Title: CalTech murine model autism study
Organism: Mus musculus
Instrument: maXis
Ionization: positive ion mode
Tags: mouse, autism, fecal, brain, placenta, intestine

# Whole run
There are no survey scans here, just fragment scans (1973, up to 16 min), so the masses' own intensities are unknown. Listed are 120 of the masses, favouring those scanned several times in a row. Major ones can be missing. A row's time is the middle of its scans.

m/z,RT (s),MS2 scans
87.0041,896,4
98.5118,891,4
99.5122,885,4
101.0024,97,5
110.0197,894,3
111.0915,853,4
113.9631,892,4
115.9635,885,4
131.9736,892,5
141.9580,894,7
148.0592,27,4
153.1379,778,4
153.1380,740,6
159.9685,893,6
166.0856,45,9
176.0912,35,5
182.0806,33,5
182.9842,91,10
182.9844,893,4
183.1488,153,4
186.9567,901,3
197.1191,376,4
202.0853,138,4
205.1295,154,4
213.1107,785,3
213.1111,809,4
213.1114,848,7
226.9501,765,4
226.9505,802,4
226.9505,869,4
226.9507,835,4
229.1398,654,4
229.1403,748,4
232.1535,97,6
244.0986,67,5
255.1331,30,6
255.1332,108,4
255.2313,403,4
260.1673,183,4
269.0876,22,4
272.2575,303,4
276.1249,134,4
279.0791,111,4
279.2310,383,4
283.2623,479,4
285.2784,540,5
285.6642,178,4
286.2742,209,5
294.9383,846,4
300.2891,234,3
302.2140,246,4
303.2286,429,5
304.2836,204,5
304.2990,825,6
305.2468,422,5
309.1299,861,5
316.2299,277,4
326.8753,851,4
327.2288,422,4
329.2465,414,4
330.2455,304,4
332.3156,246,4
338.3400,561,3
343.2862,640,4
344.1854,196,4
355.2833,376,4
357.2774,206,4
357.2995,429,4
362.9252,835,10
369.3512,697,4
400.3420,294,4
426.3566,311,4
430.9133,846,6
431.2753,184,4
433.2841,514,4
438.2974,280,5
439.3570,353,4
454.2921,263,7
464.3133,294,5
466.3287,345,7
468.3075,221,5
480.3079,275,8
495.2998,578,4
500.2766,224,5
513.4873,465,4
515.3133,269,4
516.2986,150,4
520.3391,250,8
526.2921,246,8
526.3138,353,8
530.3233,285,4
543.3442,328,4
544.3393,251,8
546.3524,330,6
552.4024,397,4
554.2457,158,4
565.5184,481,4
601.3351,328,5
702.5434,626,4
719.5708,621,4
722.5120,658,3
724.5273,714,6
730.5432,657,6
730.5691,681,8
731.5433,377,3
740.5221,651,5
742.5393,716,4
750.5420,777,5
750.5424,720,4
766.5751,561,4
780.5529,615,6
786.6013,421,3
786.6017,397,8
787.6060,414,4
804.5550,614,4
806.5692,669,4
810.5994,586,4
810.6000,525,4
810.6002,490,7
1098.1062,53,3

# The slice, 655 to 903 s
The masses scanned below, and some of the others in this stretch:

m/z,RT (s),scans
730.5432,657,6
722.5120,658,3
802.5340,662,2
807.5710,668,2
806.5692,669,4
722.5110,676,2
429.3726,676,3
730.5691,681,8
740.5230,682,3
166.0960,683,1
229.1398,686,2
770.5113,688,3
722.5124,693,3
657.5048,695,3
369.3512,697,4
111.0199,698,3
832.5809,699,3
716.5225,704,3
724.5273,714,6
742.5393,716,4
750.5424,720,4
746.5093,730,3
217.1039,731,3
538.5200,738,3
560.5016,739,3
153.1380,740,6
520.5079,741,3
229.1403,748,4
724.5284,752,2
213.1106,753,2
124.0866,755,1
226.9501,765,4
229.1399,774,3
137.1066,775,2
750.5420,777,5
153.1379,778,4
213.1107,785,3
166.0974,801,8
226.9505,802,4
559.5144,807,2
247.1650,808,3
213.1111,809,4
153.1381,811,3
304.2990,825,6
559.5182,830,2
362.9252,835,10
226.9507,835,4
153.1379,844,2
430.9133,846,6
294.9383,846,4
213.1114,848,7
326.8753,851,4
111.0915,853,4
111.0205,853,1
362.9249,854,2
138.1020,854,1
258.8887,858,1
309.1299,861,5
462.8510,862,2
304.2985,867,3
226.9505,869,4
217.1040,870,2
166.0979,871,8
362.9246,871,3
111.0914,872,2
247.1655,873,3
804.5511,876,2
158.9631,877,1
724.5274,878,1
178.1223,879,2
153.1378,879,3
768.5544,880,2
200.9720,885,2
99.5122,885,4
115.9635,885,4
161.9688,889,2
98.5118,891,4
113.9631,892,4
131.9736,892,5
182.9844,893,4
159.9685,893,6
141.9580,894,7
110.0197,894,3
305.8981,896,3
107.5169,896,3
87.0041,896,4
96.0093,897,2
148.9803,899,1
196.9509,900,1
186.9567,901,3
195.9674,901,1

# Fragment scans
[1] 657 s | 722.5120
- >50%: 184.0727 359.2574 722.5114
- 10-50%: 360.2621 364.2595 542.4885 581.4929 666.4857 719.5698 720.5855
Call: Tentative composition C41H73NO7P+. Estimated probability 0.89. Class: Glycerophospholipids.
Peak formulas, by exact mass:
- 722.5114: C41H73NO7P+ (precursor)
- 666.4857: C38H69NO6P+ loss of C3H4O
- 581.4929: C39H65O3+
- 359.2574: C23H35O3+
- 184.0727: C5H15NO4P+

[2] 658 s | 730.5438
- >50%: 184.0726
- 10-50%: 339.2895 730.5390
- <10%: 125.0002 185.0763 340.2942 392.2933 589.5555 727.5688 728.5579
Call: C40H77NO8P+; most likely C40H76NO8P as [M+H]+. No structure assigned. Estimated probability 0.82. Class: Glycerophospholipids. This scan alone may not settle the call.
Peak formulas, by exact mass:
- 730.5390: C40H77NO8P+ (precursor)
- 339.2895: C21H39O3+
- 184.0726: C5H15NO4P+
- 125.0002: C2H6O4P+

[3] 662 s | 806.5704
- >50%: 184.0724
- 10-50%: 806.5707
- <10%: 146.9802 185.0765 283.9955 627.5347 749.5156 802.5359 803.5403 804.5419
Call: C46H81NO8P+; most likely C46H80NO8P as [M+H]+. No structure assigned. Estimated probability 0.89. Class: Glycerophospholipids.
Peak formulas, by exact mass:
- 806.5707: C46H81NO8P+ (precursor)
- 184.0724: C5H15NO4P+

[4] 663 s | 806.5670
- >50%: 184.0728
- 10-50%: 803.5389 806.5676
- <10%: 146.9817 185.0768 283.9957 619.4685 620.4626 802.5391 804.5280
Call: C46H81NO8P+; most likely C46H80NO8P as [M+H]+. No structure assigned. Estimated probability 0.96. Class: Glycerophospholipids.
Peak formulas, by exact mass:
- 806.5676: C46H81NO8P+ (precursor)
- 619.4685: C34H68O7P+
- 283.9957: C10H7NO7P+
- 184.0728: C5H15NO4P+

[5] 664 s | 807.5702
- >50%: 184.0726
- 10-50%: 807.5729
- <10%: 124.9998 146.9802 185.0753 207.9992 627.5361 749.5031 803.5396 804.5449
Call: Likely the lipid PC 38:6 (C46H80NO8P, [M+H]+). What was isolated is the M+1 isotope of that ion. Estimated probability 0.82.

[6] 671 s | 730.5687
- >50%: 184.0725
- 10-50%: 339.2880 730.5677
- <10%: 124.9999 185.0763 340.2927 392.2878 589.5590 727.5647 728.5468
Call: Tentative composition C41H81NO7P+.
Peak formulas, by exact mass:
- 730.5677: C41H81NO7P+ (precursor)
- 339.2880: C21H39O3+
- 184.0725: C5H15NO4P+

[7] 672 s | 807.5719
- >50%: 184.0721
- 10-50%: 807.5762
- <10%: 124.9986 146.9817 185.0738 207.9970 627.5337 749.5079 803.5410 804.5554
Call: Likely the lipid PC 38:6 (C46H80NO8P, [M+H]+). What was isolated is the M+1 isotope of that ion. Estimated probability 0.76.

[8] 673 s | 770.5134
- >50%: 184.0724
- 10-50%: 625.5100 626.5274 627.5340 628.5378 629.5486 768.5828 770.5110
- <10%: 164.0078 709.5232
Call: Tentative composition C45H73NO7P+. This scan alone may not settle the call. Estimated probability 0.72.
Peak formulas, by exact mass:
- 770.5110: C45H73NO7P+ (precursor)
- 627.5340: C41H71O4+
- 626.5274: C44H68NO+
- 184.0724: C5H15NO4P+

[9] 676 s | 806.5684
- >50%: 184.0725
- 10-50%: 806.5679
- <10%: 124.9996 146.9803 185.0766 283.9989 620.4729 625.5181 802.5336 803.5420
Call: C46H81NO8P+; most likely C46H80NO8P as [M+H]+. No structure assigned. Estimated probability 0.89. Class: Glycerophospholipids.
Peak formulas, by exact mass:
- 806.5679: C46H81NO8P+ (precursor)
- 184.0725: C5H15NO4P+

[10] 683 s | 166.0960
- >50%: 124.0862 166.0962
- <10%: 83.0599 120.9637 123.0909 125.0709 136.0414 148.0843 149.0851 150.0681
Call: C8H12N3O+; most likely C8H11N3O as [M+H]+. No structure assigned. Estimated probability 0.94. Class: Organonitrogen compounds.
Peak formulas, by exact mass:
- 166.0962: C8H12N3O+ (precursor)
- 125.0709: C6H9N2O+ loss of C2H3N
- 124.0862: C6H10N3+ loss of C2H2O
- 123.0909: C7H11N2+ loss of HNCO
- 83.0599: C4H7N2+ loss of C4H5NO
Ranked candidates for C8H11N3O [M+H]+:
- N-(4,6-dimethylpyrimidin-2-yl)acetamide, CC(=O)Nc1nc(C)cc(C)n1 (5%)
- N-(2,5-dimethylpyrimidin-4-yl)acetamide, CC(=O)Nc1nc(C)ncc1C (in silico) (5%)
- something else (90%)

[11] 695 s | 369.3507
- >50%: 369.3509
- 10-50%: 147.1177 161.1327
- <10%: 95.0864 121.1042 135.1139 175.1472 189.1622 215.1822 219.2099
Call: Composition C27H45+; not identified further. Estimated probability 0.99. Class: Steroids and steroid derivatives.
Peak formulas, by exact mass:
- 369.3509: C27H45+ (precursor)
- 219.2099: C16H27+
- 189.1622: C14H21+
- 175.1472: C13H19+
- 161.1327: C12H17+
- 147.1177: C11H15+
- 95.0864: C7H11+

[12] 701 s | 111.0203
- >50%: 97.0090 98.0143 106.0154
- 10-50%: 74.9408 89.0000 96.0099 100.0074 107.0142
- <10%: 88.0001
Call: Tentative composition C2H8O3P+. Some main peaks are unassigned, so the spectrum may be mixed.

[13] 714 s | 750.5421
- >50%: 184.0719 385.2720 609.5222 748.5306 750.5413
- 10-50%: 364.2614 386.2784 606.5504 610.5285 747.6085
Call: Composition C43H77NO7P+; not identified further. Estimated probability 0.93. Class: Glycerophospholipids.
Peak formulas, by exact mass:
- 750.5413: C43H77NO7P+ (precursor)
- 610.5285: C37H73NO3P+
- 609.5222: C41H69O3+
- 386.2784: C21H41NO3P+
- 184.0719: C5H15NO4P+

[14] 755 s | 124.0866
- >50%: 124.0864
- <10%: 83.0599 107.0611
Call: Composition C6H10N3+; not identified further. Estimated probability 1.00.
Peak formulas, by exact mass:
- 124.0864: C6H10N3+ (precursor)
- 107.0611: C6H7N2+ loss of NH3
- 83.0599: C4H7N2+ loss of C2H3N

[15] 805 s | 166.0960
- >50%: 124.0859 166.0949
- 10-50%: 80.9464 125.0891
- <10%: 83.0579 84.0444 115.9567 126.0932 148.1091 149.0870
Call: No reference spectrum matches. No confident formula. Mass differences fit C2H2O to 124.0859. Fragments with one fitting formula: 84.0444 C4H6NO+.

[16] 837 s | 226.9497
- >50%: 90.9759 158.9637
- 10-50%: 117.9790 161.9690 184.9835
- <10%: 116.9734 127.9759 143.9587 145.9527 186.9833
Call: Reads as salt cluster ion. This scan alone may not settle the call. Estimated probability 0.70.

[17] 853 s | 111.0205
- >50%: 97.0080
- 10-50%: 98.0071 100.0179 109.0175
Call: C2H8O3P+; most likely C2H7O3P as [M+H]+. No structure assigned.

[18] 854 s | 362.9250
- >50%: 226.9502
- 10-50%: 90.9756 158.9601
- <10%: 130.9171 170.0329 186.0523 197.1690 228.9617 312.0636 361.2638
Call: Reads as salt cluster ion. Estimated probability 0.80.

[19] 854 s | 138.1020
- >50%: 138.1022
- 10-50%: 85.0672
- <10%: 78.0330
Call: Tentative composition C7H12N3+. This scan alone may not settle the call.

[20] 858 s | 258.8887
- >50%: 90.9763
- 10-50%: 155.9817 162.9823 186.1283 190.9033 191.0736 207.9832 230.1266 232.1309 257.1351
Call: Likely salt cluster ion: CH5O4Cl2Na3K+. This scan alone may not settle the call. Estimated probability 0.94.

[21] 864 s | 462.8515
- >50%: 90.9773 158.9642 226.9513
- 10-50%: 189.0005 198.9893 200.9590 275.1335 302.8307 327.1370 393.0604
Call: Reads as inorganic or metal-containing ion. This scan alone may not settle the call. Estimated probability 0.71.

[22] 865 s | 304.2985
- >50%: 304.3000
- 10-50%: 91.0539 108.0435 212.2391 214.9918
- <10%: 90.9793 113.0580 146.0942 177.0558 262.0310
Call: Tentative composition C21H38N+.

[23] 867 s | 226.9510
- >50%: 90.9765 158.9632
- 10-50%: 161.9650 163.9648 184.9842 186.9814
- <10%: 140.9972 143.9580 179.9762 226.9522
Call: Reads as salt cluster ion. Estimated probability 0.80.

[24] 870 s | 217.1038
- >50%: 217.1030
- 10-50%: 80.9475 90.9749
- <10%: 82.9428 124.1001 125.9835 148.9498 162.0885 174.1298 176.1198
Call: Reads as inorganic or metal-containing ion. Estimated probability 0.80.

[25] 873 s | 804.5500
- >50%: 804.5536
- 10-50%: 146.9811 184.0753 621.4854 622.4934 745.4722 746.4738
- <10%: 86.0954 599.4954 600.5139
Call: C44H80NNaO8P+; most likely C44H80NO8P as [M+Na]+. No structure assigned. Estimated probability 0.78. Class: Glycerophospholipids.
Peak formulas, by exact mass:
- 804.5536: C44H80NNaO8P+ (precursor)
- 746.4738: C40H70NNaO8P+ loss of C4H10
- 745.4722: C41H71NaO8P+ loss of C3H9N
- 184.0753: C12H10NO+
- 146.9811: C2H5NaO4P+
- 86.0954: C5H12N+

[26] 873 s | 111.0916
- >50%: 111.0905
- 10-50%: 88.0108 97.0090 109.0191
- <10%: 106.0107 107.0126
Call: Tentative composition C6H11N2+. This scan alone may not settle the call.

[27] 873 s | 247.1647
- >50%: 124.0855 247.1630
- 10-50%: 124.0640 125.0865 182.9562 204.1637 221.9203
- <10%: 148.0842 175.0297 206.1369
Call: Tentative composition C11H23N2O4+.

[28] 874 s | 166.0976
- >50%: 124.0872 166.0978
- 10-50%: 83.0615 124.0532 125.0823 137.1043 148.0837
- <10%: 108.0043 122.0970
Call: C8H12N3O+; most likely C8H11N3O as [M+H]+. No structure assigned. This scan alone may not settle the call. Estimated probability 0.72.
Peak formulas, by exact mass:
- 166.0978: C8H12N3O+ (precursor)
- 124.0872: C6H10N3+ loss of C2H2O
Ranked candidates for C8H11N3O [M+H]+:
- N-(4,6-dimethylpyrimidin-2-yl)acetamide, CC(=O)Nc1nc(C)cc(C)n1 (13%)
- something else (87%)

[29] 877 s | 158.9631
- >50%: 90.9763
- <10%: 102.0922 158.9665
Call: Reads as salt cluster ion. This scan alone may not settle the call. Estimated probability 0.85.

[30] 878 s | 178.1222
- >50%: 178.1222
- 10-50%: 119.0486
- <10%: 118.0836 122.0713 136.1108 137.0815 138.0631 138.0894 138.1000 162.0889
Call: C11H16NO+; most likely C11H15NO as [M+H]+. No structure assigned.

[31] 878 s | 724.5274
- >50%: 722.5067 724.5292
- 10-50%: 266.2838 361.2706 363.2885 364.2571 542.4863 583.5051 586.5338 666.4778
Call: Tentative composition C41H75NO7P+. Estimated probability 0.75. Class: Glycerophospholipids.
Peak formulas, by exact mass:
- 724.5292: C41H75NO7P+ (precursor)
- 583.5051: C39H67O3+
- 364.2571: C18H39NO4P+
- 363.2885: C23H39O3+
- 361.2706: C23H37O3+
- 266.2838: C18H36N+

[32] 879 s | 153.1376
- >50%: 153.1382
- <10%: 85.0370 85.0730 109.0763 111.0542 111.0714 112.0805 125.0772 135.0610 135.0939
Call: Tentative composition C9H17N2+. This scan alone may not settle the call.

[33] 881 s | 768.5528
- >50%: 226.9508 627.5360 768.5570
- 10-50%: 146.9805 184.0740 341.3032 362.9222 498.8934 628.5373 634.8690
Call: Composition C43H79NO8P+; not identified further. Estimated probability 1.00. Class: Glycerophospholipids.
Peak formulas, by exact mass:
- 768.5570: C43H79NO8P+ (precursor)
- 627.5360: C41H71O4+
- 341.3032: C21H41O3+

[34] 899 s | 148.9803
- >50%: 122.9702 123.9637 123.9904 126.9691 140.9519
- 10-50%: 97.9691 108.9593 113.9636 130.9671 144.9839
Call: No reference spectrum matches. No confident formula.

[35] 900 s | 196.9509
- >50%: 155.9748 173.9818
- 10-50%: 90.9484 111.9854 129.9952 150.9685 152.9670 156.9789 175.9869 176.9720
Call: Reads as inorganic or metal-containing ion. Estimated probability 0.80.

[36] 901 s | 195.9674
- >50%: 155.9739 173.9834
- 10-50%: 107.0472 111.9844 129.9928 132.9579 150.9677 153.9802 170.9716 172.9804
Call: Tentative composition C5H3NNaO4S+. Some main peaks are unassigned, so the spectrum may be mixed.

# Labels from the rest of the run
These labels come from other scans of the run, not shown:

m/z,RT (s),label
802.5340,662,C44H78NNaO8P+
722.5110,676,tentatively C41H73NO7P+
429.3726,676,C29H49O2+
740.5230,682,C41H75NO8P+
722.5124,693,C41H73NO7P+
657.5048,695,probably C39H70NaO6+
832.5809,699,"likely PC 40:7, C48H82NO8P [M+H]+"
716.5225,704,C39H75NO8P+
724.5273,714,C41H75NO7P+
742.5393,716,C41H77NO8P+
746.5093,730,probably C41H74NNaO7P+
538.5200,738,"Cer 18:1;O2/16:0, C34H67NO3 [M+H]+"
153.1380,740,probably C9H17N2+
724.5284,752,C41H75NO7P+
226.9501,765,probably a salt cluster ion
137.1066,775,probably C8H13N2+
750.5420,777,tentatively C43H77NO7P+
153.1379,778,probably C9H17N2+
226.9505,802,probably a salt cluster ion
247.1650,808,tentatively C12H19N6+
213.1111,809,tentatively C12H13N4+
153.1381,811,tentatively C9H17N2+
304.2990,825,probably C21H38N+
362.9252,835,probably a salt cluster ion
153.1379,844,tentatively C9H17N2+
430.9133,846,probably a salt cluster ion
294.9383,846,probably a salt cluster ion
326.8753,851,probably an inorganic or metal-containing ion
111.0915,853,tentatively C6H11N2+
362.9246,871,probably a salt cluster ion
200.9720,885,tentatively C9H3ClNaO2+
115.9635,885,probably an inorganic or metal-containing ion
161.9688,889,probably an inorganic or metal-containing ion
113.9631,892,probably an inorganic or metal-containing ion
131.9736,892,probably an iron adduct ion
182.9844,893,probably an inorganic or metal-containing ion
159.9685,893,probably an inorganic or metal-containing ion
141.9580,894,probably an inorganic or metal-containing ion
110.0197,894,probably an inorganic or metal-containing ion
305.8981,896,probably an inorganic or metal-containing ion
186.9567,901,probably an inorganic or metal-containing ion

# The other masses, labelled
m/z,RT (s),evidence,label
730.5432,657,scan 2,probably C40H76NO8P [M+H]+
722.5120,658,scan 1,tentatively C41H73NO7P+
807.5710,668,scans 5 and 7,perhaps an isotope peak of C46H81NO8P+
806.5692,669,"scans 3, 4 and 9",probably C46H80NO8P [M+H]+
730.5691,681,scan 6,tentatively C41H81NO7P+
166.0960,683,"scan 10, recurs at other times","probably C8H11N3O [M+H]+ (perhaps background, or a peak's tail)"
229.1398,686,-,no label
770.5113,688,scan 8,tentatively C45H73NO7P+
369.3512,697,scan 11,C27H45+
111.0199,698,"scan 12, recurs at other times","tentatively C2H8O3P+ (the spectrum may be mixed) (perhaps background, or a peak's tail)"
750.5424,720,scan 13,C43H77NO7P+
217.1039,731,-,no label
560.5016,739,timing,probably [M+Na]+ of the molecule that gives 538.5200 (Cer 18:1;O2/16:0)
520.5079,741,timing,probably [M+H-H2O]+ of the molecule that gives 538.5200 (Cer 18:1;O2/16:0)
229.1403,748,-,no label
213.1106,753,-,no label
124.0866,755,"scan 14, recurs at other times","C6H10N3+ (perhaps background, or a peak's tail)"
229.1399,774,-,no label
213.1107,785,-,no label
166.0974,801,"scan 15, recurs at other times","no label (perhaps background, or a peak's tail)"
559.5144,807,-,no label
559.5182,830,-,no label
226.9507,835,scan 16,probably a salt cluster ion
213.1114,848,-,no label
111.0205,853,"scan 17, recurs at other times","probably C2H7O3P [M+H]+ (perhaps background, or a peak's tail)"
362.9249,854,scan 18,probably a salt cluster ion
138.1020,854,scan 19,tentatively C7H12N3+
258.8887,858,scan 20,probably a salt cluster ion
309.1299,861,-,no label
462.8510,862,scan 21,probably an inorganic or metal-containing ion
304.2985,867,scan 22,tentatively C21H38N+
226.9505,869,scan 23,probably a salt cluster ion
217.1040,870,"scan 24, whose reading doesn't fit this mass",no label
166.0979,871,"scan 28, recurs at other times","probably C8H11N3O [M+H]+ (perhaps background, or a peak's tail)"
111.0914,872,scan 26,tentatively C6H11N2+
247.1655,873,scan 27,tentatively C11H23N2O4+
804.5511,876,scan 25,probably C44H80NO8P [M+Na]+
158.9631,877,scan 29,probably a salt cluster ion
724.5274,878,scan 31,tentatively C41H75NO7P+
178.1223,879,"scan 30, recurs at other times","probably C11H15NO [M+H]+ (perhaps background, or a peak's tail)"
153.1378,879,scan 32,tentatively C9H17N2+
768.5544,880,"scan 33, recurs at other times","C43H79NO8P+ (perhaps background, or a peak's tail)"
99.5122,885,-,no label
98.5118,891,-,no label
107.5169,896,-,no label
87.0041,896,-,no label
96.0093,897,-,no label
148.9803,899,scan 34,no label
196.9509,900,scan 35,probably an inorganic or metal-containing ion
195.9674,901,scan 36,tentatively C5H3NNaO4S+ (the spectrum may be mixed)

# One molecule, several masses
- At 738 s, 3 masses probably come from one molecule, Cer 18:1;O2/16:0 (C34H67NO3): 538.5200 [M+H]+, 560.5016 [M+Na]+ and 520.5079 [M+H-H2O]+.